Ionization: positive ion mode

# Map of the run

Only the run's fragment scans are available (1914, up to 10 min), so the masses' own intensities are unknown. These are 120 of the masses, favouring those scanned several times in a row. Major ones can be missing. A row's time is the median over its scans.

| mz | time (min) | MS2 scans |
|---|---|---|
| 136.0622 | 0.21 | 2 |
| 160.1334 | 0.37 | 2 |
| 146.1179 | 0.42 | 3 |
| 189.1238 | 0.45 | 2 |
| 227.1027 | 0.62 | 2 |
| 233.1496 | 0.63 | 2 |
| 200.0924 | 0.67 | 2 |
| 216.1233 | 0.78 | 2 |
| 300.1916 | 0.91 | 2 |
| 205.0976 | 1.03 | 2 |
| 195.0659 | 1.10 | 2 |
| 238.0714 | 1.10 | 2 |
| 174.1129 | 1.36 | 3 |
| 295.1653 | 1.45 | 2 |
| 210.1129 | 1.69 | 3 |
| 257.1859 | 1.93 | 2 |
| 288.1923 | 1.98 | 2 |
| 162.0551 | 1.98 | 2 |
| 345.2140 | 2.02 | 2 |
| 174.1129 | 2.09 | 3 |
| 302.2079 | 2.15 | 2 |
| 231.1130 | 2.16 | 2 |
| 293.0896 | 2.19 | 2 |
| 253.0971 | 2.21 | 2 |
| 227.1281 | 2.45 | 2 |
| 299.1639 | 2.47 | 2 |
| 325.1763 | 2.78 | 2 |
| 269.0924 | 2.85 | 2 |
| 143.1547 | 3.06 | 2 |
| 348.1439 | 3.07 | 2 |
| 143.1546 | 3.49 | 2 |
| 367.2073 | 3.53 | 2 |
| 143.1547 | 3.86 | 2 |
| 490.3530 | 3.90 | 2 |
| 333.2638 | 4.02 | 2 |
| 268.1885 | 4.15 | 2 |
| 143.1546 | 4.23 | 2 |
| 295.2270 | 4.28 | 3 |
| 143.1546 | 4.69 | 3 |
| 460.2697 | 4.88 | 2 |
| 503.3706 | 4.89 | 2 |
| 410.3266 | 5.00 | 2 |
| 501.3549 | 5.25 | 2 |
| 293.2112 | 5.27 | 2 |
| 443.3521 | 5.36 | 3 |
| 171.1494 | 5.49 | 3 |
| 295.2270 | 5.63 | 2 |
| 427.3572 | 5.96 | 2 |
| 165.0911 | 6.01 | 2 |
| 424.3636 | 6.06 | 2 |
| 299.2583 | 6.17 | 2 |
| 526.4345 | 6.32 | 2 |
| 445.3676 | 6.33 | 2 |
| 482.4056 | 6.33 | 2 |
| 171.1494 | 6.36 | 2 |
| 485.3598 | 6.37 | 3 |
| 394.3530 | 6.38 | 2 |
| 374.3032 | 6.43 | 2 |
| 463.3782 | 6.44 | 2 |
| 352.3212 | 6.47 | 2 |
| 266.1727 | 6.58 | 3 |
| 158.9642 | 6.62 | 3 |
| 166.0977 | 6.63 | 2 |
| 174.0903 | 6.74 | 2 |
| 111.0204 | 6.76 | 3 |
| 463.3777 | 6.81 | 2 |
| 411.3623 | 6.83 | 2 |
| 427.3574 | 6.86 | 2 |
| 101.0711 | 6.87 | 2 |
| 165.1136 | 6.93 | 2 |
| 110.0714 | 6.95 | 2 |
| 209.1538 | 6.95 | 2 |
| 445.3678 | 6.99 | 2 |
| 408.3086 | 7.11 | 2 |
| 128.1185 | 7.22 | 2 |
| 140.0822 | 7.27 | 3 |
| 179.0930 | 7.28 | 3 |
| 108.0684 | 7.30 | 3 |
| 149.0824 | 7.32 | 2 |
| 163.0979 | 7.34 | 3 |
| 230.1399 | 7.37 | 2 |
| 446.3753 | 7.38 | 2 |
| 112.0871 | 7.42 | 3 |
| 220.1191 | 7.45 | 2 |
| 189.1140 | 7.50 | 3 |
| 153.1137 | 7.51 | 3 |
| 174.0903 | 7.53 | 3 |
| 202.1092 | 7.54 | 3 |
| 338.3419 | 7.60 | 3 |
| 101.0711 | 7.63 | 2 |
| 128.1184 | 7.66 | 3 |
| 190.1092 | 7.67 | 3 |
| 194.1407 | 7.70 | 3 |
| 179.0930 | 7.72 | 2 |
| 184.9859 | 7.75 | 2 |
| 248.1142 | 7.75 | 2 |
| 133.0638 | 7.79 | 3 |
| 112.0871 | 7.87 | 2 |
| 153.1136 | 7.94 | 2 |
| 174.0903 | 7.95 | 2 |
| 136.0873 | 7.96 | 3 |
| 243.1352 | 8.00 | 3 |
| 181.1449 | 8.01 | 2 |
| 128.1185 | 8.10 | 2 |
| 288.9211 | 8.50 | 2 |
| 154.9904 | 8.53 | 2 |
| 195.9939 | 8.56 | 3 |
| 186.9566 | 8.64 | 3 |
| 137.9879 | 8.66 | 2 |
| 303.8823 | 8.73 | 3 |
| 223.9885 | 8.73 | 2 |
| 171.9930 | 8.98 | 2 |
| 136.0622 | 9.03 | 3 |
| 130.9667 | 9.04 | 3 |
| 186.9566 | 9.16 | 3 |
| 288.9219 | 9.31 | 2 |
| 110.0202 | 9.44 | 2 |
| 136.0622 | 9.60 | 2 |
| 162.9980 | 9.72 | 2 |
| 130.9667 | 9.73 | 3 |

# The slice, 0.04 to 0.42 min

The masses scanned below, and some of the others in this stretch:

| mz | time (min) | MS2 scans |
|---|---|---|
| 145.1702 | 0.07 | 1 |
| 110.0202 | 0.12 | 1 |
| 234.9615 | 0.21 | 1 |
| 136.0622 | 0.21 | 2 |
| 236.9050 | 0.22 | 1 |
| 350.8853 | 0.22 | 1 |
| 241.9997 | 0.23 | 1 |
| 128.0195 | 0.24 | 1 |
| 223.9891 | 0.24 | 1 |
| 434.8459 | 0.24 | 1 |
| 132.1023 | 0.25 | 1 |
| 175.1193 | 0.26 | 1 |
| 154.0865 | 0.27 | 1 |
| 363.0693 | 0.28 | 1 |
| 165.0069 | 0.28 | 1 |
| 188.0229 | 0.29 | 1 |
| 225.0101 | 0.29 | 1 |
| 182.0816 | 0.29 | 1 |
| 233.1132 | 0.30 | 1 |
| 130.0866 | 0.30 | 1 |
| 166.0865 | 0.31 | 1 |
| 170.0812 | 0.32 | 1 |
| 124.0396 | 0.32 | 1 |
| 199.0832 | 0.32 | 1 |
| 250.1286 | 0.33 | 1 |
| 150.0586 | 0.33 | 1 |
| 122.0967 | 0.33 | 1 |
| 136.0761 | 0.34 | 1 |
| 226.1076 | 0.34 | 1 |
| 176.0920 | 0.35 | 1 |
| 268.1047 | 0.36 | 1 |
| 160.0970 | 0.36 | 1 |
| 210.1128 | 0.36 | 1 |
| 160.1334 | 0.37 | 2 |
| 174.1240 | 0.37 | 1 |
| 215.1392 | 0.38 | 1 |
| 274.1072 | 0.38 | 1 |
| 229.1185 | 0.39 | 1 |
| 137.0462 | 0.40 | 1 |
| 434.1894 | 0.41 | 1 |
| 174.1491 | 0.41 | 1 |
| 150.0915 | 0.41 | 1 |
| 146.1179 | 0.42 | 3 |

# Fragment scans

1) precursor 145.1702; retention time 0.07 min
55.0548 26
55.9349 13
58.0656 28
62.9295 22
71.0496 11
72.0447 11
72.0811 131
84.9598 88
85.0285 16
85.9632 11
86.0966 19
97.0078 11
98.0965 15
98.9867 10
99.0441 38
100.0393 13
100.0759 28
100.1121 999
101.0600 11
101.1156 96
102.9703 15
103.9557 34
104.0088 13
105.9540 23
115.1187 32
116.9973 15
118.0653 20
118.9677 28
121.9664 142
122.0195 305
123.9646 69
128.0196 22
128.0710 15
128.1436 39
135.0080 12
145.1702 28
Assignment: Likely formula C8H20N2 ([M+H]+, ion C8H21N2+). Estimated probability 0.93.
Peak formulas, by exact mass:
  72.0811 C4H10N+
  100.1121 C6H14N+
  145.1702 C8H21N2+ (precursor)

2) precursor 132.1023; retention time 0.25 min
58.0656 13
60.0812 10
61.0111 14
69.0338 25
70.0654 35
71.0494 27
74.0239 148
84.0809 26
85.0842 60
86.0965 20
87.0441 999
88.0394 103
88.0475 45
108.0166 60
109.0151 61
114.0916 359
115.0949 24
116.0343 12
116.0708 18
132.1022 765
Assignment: Likely formula C6H13NO2 ([M+H]+, ion C6H14NO2+). Estimated probability 0.96.
Peak formulas, by exact mass:
  74.0239 C2H4NO2+
  87.0441 C4H7O2+
  88.0394 C3H6NO2+
  114.0916 C6H12NO+
  132.1022 C6H14NO2+ (precursor)
Candidates for C6H13NO2 [M+H]+, with the chance of each:
  4-(dimethylamino)butanoic acid, CN(C)CCCC(=O)O 50%
  something else 50%

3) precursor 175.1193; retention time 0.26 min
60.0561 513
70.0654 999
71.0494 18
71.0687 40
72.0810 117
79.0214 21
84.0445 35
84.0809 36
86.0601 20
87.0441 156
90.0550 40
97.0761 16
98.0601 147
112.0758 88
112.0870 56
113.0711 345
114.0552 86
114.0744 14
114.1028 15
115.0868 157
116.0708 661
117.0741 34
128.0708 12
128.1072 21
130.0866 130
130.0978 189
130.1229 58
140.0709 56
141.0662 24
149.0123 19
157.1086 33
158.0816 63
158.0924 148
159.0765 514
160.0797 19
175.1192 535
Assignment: C6H14N4O2, seen as [M+H]+; assigned to Arginine, NC(N)=NCCCC(N)C(=O)O. Estimated probability 0.91.
Peak formulas, by exact mass:
  70.0654 C4H8N+
  72.0810 C4H10N+
  87.0441 C4H7O2+
  90.0550 C3H8NO2+
  98.0601 C5H8NO+
  112.0870 C5H10N3+
  113.0711 C5H9N2O+
  114.0552 C5H8NO2+
  115.0868 C5H11N2O+
  116.0708 C5H10NO2+
  130.0978 C5H12N3O+
  158.0924 C6H12N3O2+
  175.1192 C6H15N4O2+ (precursor)
Candidates for C6H14N4O2 [M+H]+, with the chance of each:
  Arginine, NC(N)=NCCCC(N)C(=O)O 91%
  something else 9%

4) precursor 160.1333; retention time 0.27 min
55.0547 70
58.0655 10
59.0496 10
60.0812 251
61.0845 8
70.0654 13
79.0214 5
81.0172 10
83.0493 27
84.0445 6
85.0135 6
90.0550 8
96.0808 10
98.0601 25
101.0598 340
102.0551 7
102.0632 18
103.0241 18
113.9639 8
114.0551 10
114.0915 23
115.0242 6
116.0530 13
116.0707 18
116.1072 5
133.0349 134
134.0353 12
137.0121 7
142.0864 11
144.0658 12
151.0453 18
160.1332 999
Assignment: Ion formula C8H18NO2+; adduct and structure open. Estimated probability 1.00.
Peak formulas, by exact mass:
  55.0547 C4H7+
  60.0812 C3H10N+
  83.0493 C5H7O+
  98.0601 C5H8NO+
  101.0598 C5H9O2+
  114.0915 C6H12NO+
  116.0707 C5H10NO2+
  160.1332 C8H18NO2+ (precursor)

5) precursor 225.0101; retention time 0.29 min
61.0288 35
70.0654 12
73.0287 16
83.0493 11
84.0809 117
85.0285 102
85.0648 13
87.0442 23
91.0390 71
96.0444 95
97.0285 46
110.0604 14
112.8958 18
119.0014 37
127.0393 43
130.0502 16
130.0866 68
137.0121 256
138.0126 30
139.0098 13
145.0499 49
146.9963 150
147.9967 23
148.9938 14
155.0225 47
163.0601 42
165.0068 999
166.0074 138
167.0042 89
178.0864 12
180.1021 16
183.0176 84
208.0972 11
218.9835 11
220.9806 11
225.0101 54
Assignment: Likely formula C7H10N2O2S ([M+K]+, ion C7H10KN2O2S+). Estimated probability 0.97. Likely class: Benzene and substituted derivatives.
Peak formulas, by exact mass:
  84.0809 C5H10N+
  85.0285 C4H5O2+
  96.0444 C5H6NO+
  97.0285 C5H5O2+
  137.0121 C4H6KN2O+
  146.9963 C5H4KN2O+
  155.0225 C4H8KN2O2+
  165.0068 C5H6KN2O2+
  167.0042 C5H8KN2S+
  225.0101 C7H10KN2O2S+ (precursor)
Candidates for C7H10N2O2S [M+K]+, with the chance of each:
  Mafenide, NCc1ccc(S(N)(=O)=O)cc1 32%
  5-ethyl-5-methyl-2-sulfanylidene-1,3-diazinane-4,6-dione, CCC1(C)C(=O)NC(=S)NC1=O 3%
  something else 65%

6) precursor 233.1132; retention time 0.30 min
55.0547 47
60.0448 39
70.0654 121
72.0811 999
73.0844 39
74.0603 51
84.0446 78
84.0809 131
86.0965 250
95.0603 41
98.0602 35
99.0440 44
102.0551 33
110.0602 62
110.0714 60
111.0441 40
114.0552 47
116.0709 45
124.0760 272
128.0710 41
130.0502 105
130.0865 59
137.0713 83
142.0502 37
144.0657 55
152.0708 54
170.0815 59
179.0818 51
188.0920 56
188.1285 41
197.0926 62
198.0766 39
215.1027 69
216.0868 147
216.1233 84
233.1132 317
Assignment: Likely formula C9H16N2O5 ([M+H]+, ion C9H17N2O5+). Estimated probability 0.97.
Peak formulas, by exact mass:
  55.0547 C4H7+
  70.0654 C4H8N+
  72.0811 C4H10N+
  74.0603 C3H8NO+
  84.0446 C4H6NO+
  84.0809 C5H10N+
  86.0965 C5H12N+
  95.0603 C5H7N2+
  99.0440 C5H7O2+
  110.0602 C6H8NO+
  114.0552 C5H8NO2+
  116.0709 C5H10NO2+
  124.0760 C7H10NO+
  128.0710 C6H10NO2+
  130.0502 C5H8NO3+
  130.0865 C6H12NO2+
  137.0713 C7H9N2O+
  144.0657 C6H10NO3+
  152.0708 C8H10NO2+
  170.0815 C8H12NO3+
  179.0818 C9H11N2O2+
  188.0920 C8H14NO4+
  197.0926 C9H13N2O3+
  215.1027 C9H15N2O4+
  216.0868 C9H14NO5+
  233.1132 C9H17N2O5+ (precursor)

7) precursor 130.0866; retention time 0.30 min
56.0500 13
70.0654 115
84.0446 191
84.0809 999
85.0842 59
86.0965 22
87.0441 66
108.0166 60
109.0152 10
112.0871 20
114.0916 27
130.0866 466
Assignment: Ion formula C6H12NO2+; adduct and structure open. Possibly formed in the source. Estimated probability 1.00.
Peak formulas, by exact mass:
  70.0654 C4H8N+
  84.0446 C4H6NO+
  84.0809 C5H10N+
  87.0441 C4H7O2+
  130.0866 C6H12NO2+ (precursor)

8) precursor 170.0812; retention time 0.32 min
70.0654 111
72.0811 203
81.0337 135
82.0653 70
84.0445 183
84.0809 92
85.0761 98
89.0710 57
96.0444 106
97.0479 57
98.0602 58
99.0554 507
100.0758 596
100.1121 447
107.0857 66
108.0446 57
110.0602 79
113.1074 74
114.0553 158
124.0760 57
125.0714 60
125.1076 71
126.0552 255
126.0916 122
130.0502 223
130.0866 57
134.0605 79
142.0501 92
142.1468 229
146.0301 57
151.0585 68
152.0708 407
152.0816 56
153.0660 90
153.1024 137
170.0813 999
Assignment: Ion formula C8H12NO3+; adduct and structure open. Estimated probability 0.99.
Peak formulas, by exact mass:
  70.0654 C4H8N+
  72.0811 C4H10N+
  81.0337 C5H5O+
  82.0653 C5H8N+
  84.0445 C4H6NO+
  84.0809 C5H10N+
  96.0444 C5H6NO+
  98.0602 C5H8NO+
  100.0758 C5H10NO+
  108.0446 C6H6NO+
  110.0602 C6H8NO+
  114.0553 C5H8NO2+
  124.0760 C7H10NO+
  126.0552 C6H8NO2+
  126.0916 C7H12NO+
  130.0502 C5H8NO3+
  134.0605 C8H8NO+
  142.0501 C6H8NO3+
  152.0708 C8H10NO2+
  170.0813 C8H12NO3+ (precursor)

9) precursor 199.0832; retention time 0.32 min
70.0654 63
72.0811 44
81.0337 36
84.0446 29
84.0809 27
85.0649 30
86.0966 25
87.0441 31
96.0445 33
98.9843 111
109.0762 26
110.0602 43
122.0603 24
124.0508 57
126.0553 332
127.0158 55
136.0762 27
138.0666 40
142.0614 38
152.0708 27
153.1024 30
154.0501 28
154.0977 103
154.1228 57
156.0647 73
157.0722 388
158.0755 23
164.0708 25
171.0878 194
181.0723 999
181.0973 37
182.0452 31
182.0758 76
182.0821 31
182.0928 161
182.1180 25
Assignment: Likely formula C7H10N4O3 ([M+H]+, ion C7H11N4O3+). Estimated probability 0.98.
Peak formulas, by exact mass:
  70.0654 C4H8N+
  72.0811 C4H10N+
  110.0602 C6H8NO+
  124.0508 C5H6N3O+
  126.0553 C6H8NO2+
  157.0722 C5H9N4O2+
  171.0878 C6H11N4O2+
  181.0723 C7H9N4O2+
Candidates for C7H10N4O3 [M+H]+, with the chance of each:
  5-Acetylamino-6-amino-3-methyluracil, CC(=O)Nc1c(N)[nH]c(=O)n(C)c1=O 35%
  6-Amino-5-formamido-1,3-dimethyluracil, Cn1c(N)c(NC=O)c(=O)n(C)c1=O 5%
  something else 60%

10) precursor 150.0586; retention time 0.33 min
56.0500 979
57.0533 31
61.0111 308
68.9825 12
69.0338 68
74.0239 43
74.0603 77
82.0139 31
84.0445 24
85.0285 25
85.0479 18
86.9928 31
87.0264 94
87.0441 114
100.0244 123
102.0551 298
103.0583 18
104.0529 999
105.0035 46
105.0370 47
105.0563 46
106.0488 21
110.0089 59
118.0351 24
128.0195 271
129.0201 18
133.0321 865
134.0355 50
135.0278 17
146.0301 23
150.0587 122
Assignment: [M+H]+ of Methionine (C5H11NO2S); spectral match. CSCCC(N)C(=O)O. (Organic acids and derivatives > Carboxylic acids and derivatives).
Peak formulas, by exact mass:
  56.0500 C3H6N+
  61.0111 C2H5S+
  74.0239 C2H4NO2+
  74.0603 C3H8NO+
  84.0445 C4H6NO+
  85.0285 C4H5O2+
  87.0264 C4H7S+
  102.0551 C4H8NO2+
  104.0529 C4H10NS+
  105.0370 C4H9OS+
  133.0321 C5H9O2S+
  150.0587 C5H12NO2S+ (precursor)

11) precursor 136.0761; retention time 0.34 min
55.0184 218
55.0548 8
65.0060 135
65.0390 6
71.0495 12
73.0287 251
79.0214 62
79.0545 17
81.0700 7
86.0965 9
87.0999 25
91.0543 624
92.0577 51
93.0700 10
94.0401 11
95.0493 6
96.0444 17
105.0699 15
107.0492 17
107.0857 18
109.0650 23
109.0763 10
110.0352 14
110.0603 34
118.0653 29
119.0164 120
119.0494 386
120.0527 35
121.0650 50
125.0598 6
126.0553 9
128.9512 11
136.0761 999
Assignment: Ion formula C8H10NO+; adduct and structure open. Possibly formed in the source. Estimated probability 1.00.
Peak formulas, by exact mass:
  55.0184 C3H3O+
  91.0543 C7H7+
  110.0603 C6H8NO+
  118.0653 C8H8N+
  119.0494 C8H7O+
  136.0761 C8H10NO+ (precursor)

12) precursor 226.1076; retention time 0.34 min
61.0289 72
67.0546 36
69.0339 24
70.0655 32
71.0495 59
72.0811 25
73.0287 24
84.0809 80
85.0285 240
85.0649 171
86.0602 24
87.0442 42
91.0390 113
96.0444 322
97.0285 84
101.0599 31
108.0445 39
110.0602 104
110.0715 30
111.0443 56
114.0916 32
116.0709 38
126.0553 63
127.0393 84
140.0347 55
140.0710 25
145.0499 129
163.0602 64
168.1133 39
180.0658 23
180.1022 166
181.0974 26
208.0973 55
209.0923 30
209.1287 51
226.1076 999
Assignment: Level 4: C11H15NO4 | [M+H]+.
Peak formulas, by exact mass:
  61.0289 C2H5O2+
  67.0546 C5H7+
  69.0339 C4H5O+
  70.0655 C4H8N+
  71.0495 C4H7O+
  72.0811 C4H10N+
  73.0287 C3H5O2+
  84.0809 C5H10N+
  85.0285 C4H5O2+
  85.0649 C5H9O+
  86.0602 C4H8NO+
  87.0442 C4H7O2+
  91.0390 C3H7O3+
  96.0444 C5H6NO+
  97.0285 C5H5O2+
  101.0599 C5H9O2+
  108.0445 C6H6NO+
  110.0602 C6H8NO+
  111.0443 C6H7O2+
  114.0916 C6H12NO+
  116.0709 C5H10NO2+
  126.0553 C6H8NO2+
  127.0393 C6H7O3+
  140.0347 C6H6NO3+
  140.0710 C7H10NO2+
  145.0499 C6H9O4+
  180.0658 C9H10NO3+
  180.1022 C10H14NO2+
  208.0973 C11H14NO3+
  226.1076 C11H16NO4+ (precursor)

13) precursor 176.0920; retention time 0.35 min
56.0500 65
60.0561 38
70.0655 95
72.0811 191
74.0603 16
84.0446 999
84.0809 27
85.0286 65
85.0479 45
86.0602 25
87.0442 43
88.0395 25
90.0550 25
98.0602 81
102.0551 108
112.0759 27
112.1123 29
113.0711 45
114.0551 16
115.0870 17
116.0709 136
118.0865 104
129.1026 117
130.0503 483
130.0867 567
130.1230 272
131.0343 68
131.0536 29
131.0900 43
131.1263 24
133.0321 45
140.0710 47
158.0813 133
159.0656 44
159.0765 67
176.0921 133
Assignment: Likely formula C7H13NO4 ([M+H]+, ion C7H14NO4+). Estimated probability 0.98. Likely class: Carboxylic acids and derivatives.
Peak formulas, by exact mass:
  56.0500 C3H6N+
  70.0655 C4H8N+
  72.0811 C4H10N+
  84.0446 C4H6NO+
  85.0286 C4H5O2+
  87.0442 C4H7O2+
  98.0602 C5H8NO+
  102.0551 C4H8NO2+
  116.0709 C5H10NO2+
  118.0865 C5H12NO2+
  130.0503 C5H8NO3+
  130.0867 C6H12NO2+
  131.0343 C5H7O4+
  140.0710 C7H10NO2+
  158.0813 C7H12NO3+
  159.0656 C7H11O4+
  176.0921 C7H14NO4+ (precursor)
Candidates for C7H13NO4 [M+H]+, with the chance of each:
  Poly(gamma-ethyl L-glutamate), CCOC(=O)CCC(N)C(=O)O 48%
  something else 52%

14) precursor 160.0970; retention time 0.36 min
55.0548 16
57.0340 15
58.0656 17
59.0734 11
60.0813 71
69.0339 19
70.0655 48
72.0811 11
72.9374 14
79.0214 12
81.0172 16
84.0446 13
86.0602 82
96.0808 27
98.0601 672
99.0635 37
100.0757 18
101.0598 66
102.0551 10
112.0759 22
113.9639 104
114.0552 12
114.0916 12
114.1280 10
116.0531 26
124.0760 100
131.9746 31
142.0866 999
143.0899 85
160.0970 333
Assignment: Ion formula C7H14NO3+; adduct and structure open. Estimated probability 1.00. Likely class: Pyrrolidines.
Peak formulas, by exact mass:
  60.0813 C3H10N+
  70.0655 C4H8N+
  86.0602 C4H8NO+
  98.0601 C5H8NO+
  101.0598 C5H9O2+
  124.0760 C7H10NO+
  142.0866 C7H12NO2+
  160.0970 C7H14NO3+ (precursor)

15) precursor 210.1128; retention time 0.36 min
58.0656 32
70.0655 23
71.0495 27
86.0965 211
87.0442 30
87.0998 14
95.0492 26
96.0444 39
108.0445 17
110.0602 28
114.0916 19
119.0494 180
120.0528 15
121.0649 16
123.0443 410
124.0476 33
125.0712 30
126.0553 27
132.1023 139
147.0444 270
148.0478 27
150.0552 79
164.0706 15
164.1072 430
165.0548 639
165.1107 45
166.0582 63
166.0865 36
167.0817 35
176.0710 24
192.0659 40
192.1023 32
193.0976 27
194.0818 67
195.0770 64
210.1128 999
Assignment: Ion formula C11H16NO3+; adduct and structure open. Estimated probability 1.00. Likely class: Carboxylic acids and derivatives.
Peak formulas, by exact mass:
  58.0656 C3H8N+
  71.0495 C4H7O+
  86.0965 C5H12N+
  87.0442 C4H7O2+
  95.0492 C6H7O+
  96.0444 C5H6NO+
  110.0602 C6H8NO+
  119.0494 C8H7O+
  123.0443 C7H7O2+
  126.0553 C6H8NO2+
  147.0444 C9H7O2+
  150.0552 C8H8NO2+
  164.1072 C10H14NO+
  165.0548 C9H9O3+
  166.0865 C9H12NO2+
  192.1023 C11H14NO2+
  194.0818 C10H12NO3+
  210.1128 C11H16NO3+ (precursor)

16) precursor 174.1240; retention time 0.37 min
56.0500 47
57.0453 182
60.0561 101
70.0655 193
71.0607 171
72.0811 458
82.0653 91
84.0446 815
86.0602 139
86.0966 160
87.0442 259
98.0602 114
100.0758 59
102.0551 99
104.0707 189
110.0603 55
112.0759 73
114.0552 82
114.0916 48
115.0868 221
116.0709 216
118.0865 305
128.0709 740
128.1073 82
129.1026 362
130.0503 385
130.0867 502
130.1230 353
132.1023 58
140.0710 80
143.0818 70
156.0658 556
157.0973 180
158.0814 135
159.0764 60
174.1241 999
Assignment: Likely formula C7H15N3O2 ([M+H]+, ion C7H16N3O2+). Estimated probability 0.91.
Peak formulas, by exact mass:
  56.0500 C3H6N+
  57.0453 C2H5N2+
  70.0655 C4H8N+
  71.0607 C3H7N2+
  72.0811 C4H10N+
  82.0653 C5H8N+
  84.0446 C4H6NO+
  86.0602 C4H8NO+
  86.0966 C5H12N+
  87.0442 C4H7O2+
  98.0602 C5H8NO+
  100.0758 C5H10NO+
  102.0551 C4H8NO2+
  104.0707 C4H10NO2+
  110.0603 C6H8NO+
  112.0759 C6H10NO+
  114.0552 C5H8NO2+
  114.0916 C6H12NO+
  115.0868 C5H11N2O+
  116.0709 C5H10NO2+
  118.0865 C5H12NO2+
  128.0709 C6H10NO2+
  129.1026 C6H13N2O+
  130.0867 C6H12NO2+
  132.1023 C6H14NO2+
  143.0818 C6H11N2O2+
  157.0973 C7H13N2O2+
  174.1241 C7H16N3O2+ (precursor)
Candidates for C7H15N3O2 [M+H]+, with the chance of each:
  CN=C(NC)NCCCC(=O)O (in silico) 21%
  something else 79%

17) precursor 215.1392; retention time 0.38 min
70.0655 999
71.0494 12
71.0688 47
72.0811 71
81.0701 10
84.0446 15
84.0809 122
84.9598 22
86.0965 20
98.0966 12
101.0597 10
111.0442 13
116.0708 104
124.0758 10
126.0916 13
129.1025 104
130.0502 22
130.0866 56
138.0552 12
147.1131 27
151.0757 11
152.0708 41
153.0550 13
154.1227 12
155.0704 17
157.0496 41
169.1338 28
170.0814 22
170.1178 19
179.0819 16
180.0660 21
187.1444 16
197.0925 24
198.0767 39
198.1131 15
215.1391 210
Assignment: Likely formula C10H18N2O3 ([M+H]+, ion C10H19N2O3+). Estimated probability 0.98. Likely class: Carboxylic acids and derivatives.
Peak formulas, by exact mass:
  70.0655 C4H8N+
  72.0811 C4H10N+
  84.0809 C5H10N+
  116.0708 C5H10NO2+
  129.1025 C6H13N2O+
  130.0866 C6H12NO2+
  152.0708 C8H10NO2+
  215.1391 C10H19N2O3+ (precursor)
Candidates for C10H18N2O3 [M+H]+, with the chance of each:
  H-Pro-Val-OH, CC(C)C(NC(=O)C1CCCN1)C(=O)O 16%
  something else 84%

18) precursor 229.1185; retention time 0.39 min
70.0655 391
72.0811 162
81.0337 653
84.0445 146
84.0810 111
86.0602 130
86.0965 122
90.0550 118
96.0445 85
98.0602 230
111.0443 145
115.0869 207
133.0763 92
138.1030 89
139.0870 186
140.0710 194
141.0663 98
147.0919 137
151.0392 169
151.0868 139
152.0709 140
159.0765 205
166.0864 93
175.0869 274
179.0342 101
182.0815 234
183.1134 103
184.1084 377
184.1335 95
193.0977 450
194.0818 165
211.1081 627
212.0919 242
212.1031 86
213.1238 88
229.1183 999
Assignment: Ion formula C10H17N2O4+; adduct and structure open. Estimated probability 0.97.
Peak formulas, by exact mass:
  70.0655 C4H8N+
  72.0811 C4H10N+
  81.0337 C5H5O+
  84.0445 C4H6NO+
  84.0810 C5H10N+
  86.0602 C4H8NO+
  86.0965 C5H12N+
  90.0550 C3H8NO2+
  96.0445 C5H6NO+
  98.0602 C5H8NO+
  111.0443 C6H7O2+
  115.0869 C5H11N2O+
  133.0763 C8H9N2+
  139.0870 C7H11N2O+
  140.0710 C7H10NO2+
  141.0663 C6H9N2O2+
  147.0919 C9H11N2+
  151.0392 C8H7O3+
  151.0868 C8H11N2O+
  152.0709 C8H10NO2+
  159.0765 C6H11N2O3+
  166.0864 C9H12NO2+
  175.0869 C10H11N2O+
  182.0815 C9H12NO3+
  183.1134 C9H15N2O2+
  193.0977 C10H13N2O2+
  194.0818 C10H12NO3+
  211.1081 C10H15N2O3+
  212.0919 C10H14NO4+
  229.1183 C10H17N2O4+ (precursor)

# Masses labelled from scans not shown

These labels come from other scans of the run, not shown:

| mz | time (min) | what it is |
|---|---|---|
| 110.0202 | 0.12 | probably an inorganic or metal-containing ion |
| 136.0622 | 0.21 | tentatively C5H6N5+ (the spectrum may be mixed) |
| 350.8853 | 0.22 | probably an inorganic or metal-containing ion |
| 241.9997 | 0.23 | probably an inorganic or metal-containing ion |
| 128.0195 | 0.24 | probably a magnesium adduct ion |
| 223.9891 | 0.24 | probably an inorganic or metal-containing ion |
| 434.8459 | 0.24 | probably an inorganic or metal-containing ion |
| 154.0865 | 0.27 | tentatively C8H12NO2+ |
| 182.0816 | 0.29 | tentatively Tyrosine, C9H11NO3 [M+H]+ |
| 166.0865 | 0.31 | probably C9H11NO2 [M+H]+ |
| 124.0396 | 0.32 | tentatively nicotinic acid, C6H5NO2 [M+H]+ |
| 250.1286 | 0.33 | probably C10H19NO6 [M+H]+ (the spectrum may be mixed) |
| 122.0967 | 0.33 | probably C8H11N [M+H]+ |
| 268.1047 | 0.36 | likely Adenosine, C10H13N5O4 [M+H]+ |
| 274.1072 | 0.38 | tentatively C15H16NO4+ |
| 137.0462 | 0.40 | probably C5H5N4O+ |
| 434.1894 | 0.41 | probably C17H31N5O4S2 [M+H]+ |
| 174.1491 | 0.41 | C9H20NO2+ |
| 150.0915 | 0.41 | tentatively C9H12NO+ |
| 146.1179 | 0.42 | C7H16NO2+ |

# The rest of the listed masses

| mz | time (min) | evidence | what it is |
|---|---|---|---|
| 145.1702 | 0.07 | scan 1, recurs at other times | probably C8H20N2 [M+H]+ (perhaps background, or a peak's tail) |
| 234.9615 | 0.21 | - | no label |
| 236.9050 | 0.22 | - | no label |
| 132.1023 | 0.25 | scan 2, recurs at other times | probably C6H13NO2 [M+H]+ (perhaps background, or a peak's tail) |
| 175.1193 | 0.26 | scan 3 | Arginine, C6H14N4O2 [M+H]+ |
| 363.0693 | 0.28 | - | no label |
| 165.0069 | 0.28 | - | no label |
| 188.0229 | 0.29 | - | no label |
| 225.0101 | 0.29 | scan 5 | probably C7H10N2O2S [M+K]+ |
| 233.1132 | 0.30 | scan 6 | probably C9H16N2O5 [M+H]+ |
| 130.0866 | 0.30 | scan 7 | C6H12NO2+ |
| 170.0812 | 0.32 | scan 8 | C8H12NO3+ |
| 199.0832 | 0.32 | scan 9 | probably C7H10N4O3 [M+H]+ |
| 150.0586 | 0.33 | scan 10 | putatively Methionine, C5H11NO2S [M+H]+ |
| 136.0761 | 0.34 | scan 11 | C8H10NO+ |
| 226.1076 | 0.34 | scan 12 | probably C11H15NO4 [M+H]+ |
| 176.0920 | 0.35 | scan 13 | probably C7H13NO4 [M+H]+ |
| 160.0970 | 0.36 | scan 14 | C7H14NO3+ |
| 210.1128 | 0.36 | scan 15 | C11H16NO3+ |
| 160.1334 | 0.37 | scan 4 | C8H18NO2+ |
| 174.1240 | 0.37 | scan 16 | probably C7H15N3O2 [M+H]+ |
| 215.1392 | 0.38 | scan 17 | probably C10H18N2O3 [M+H]+ |
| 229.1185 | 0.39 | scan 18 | C10H17N2O4+ |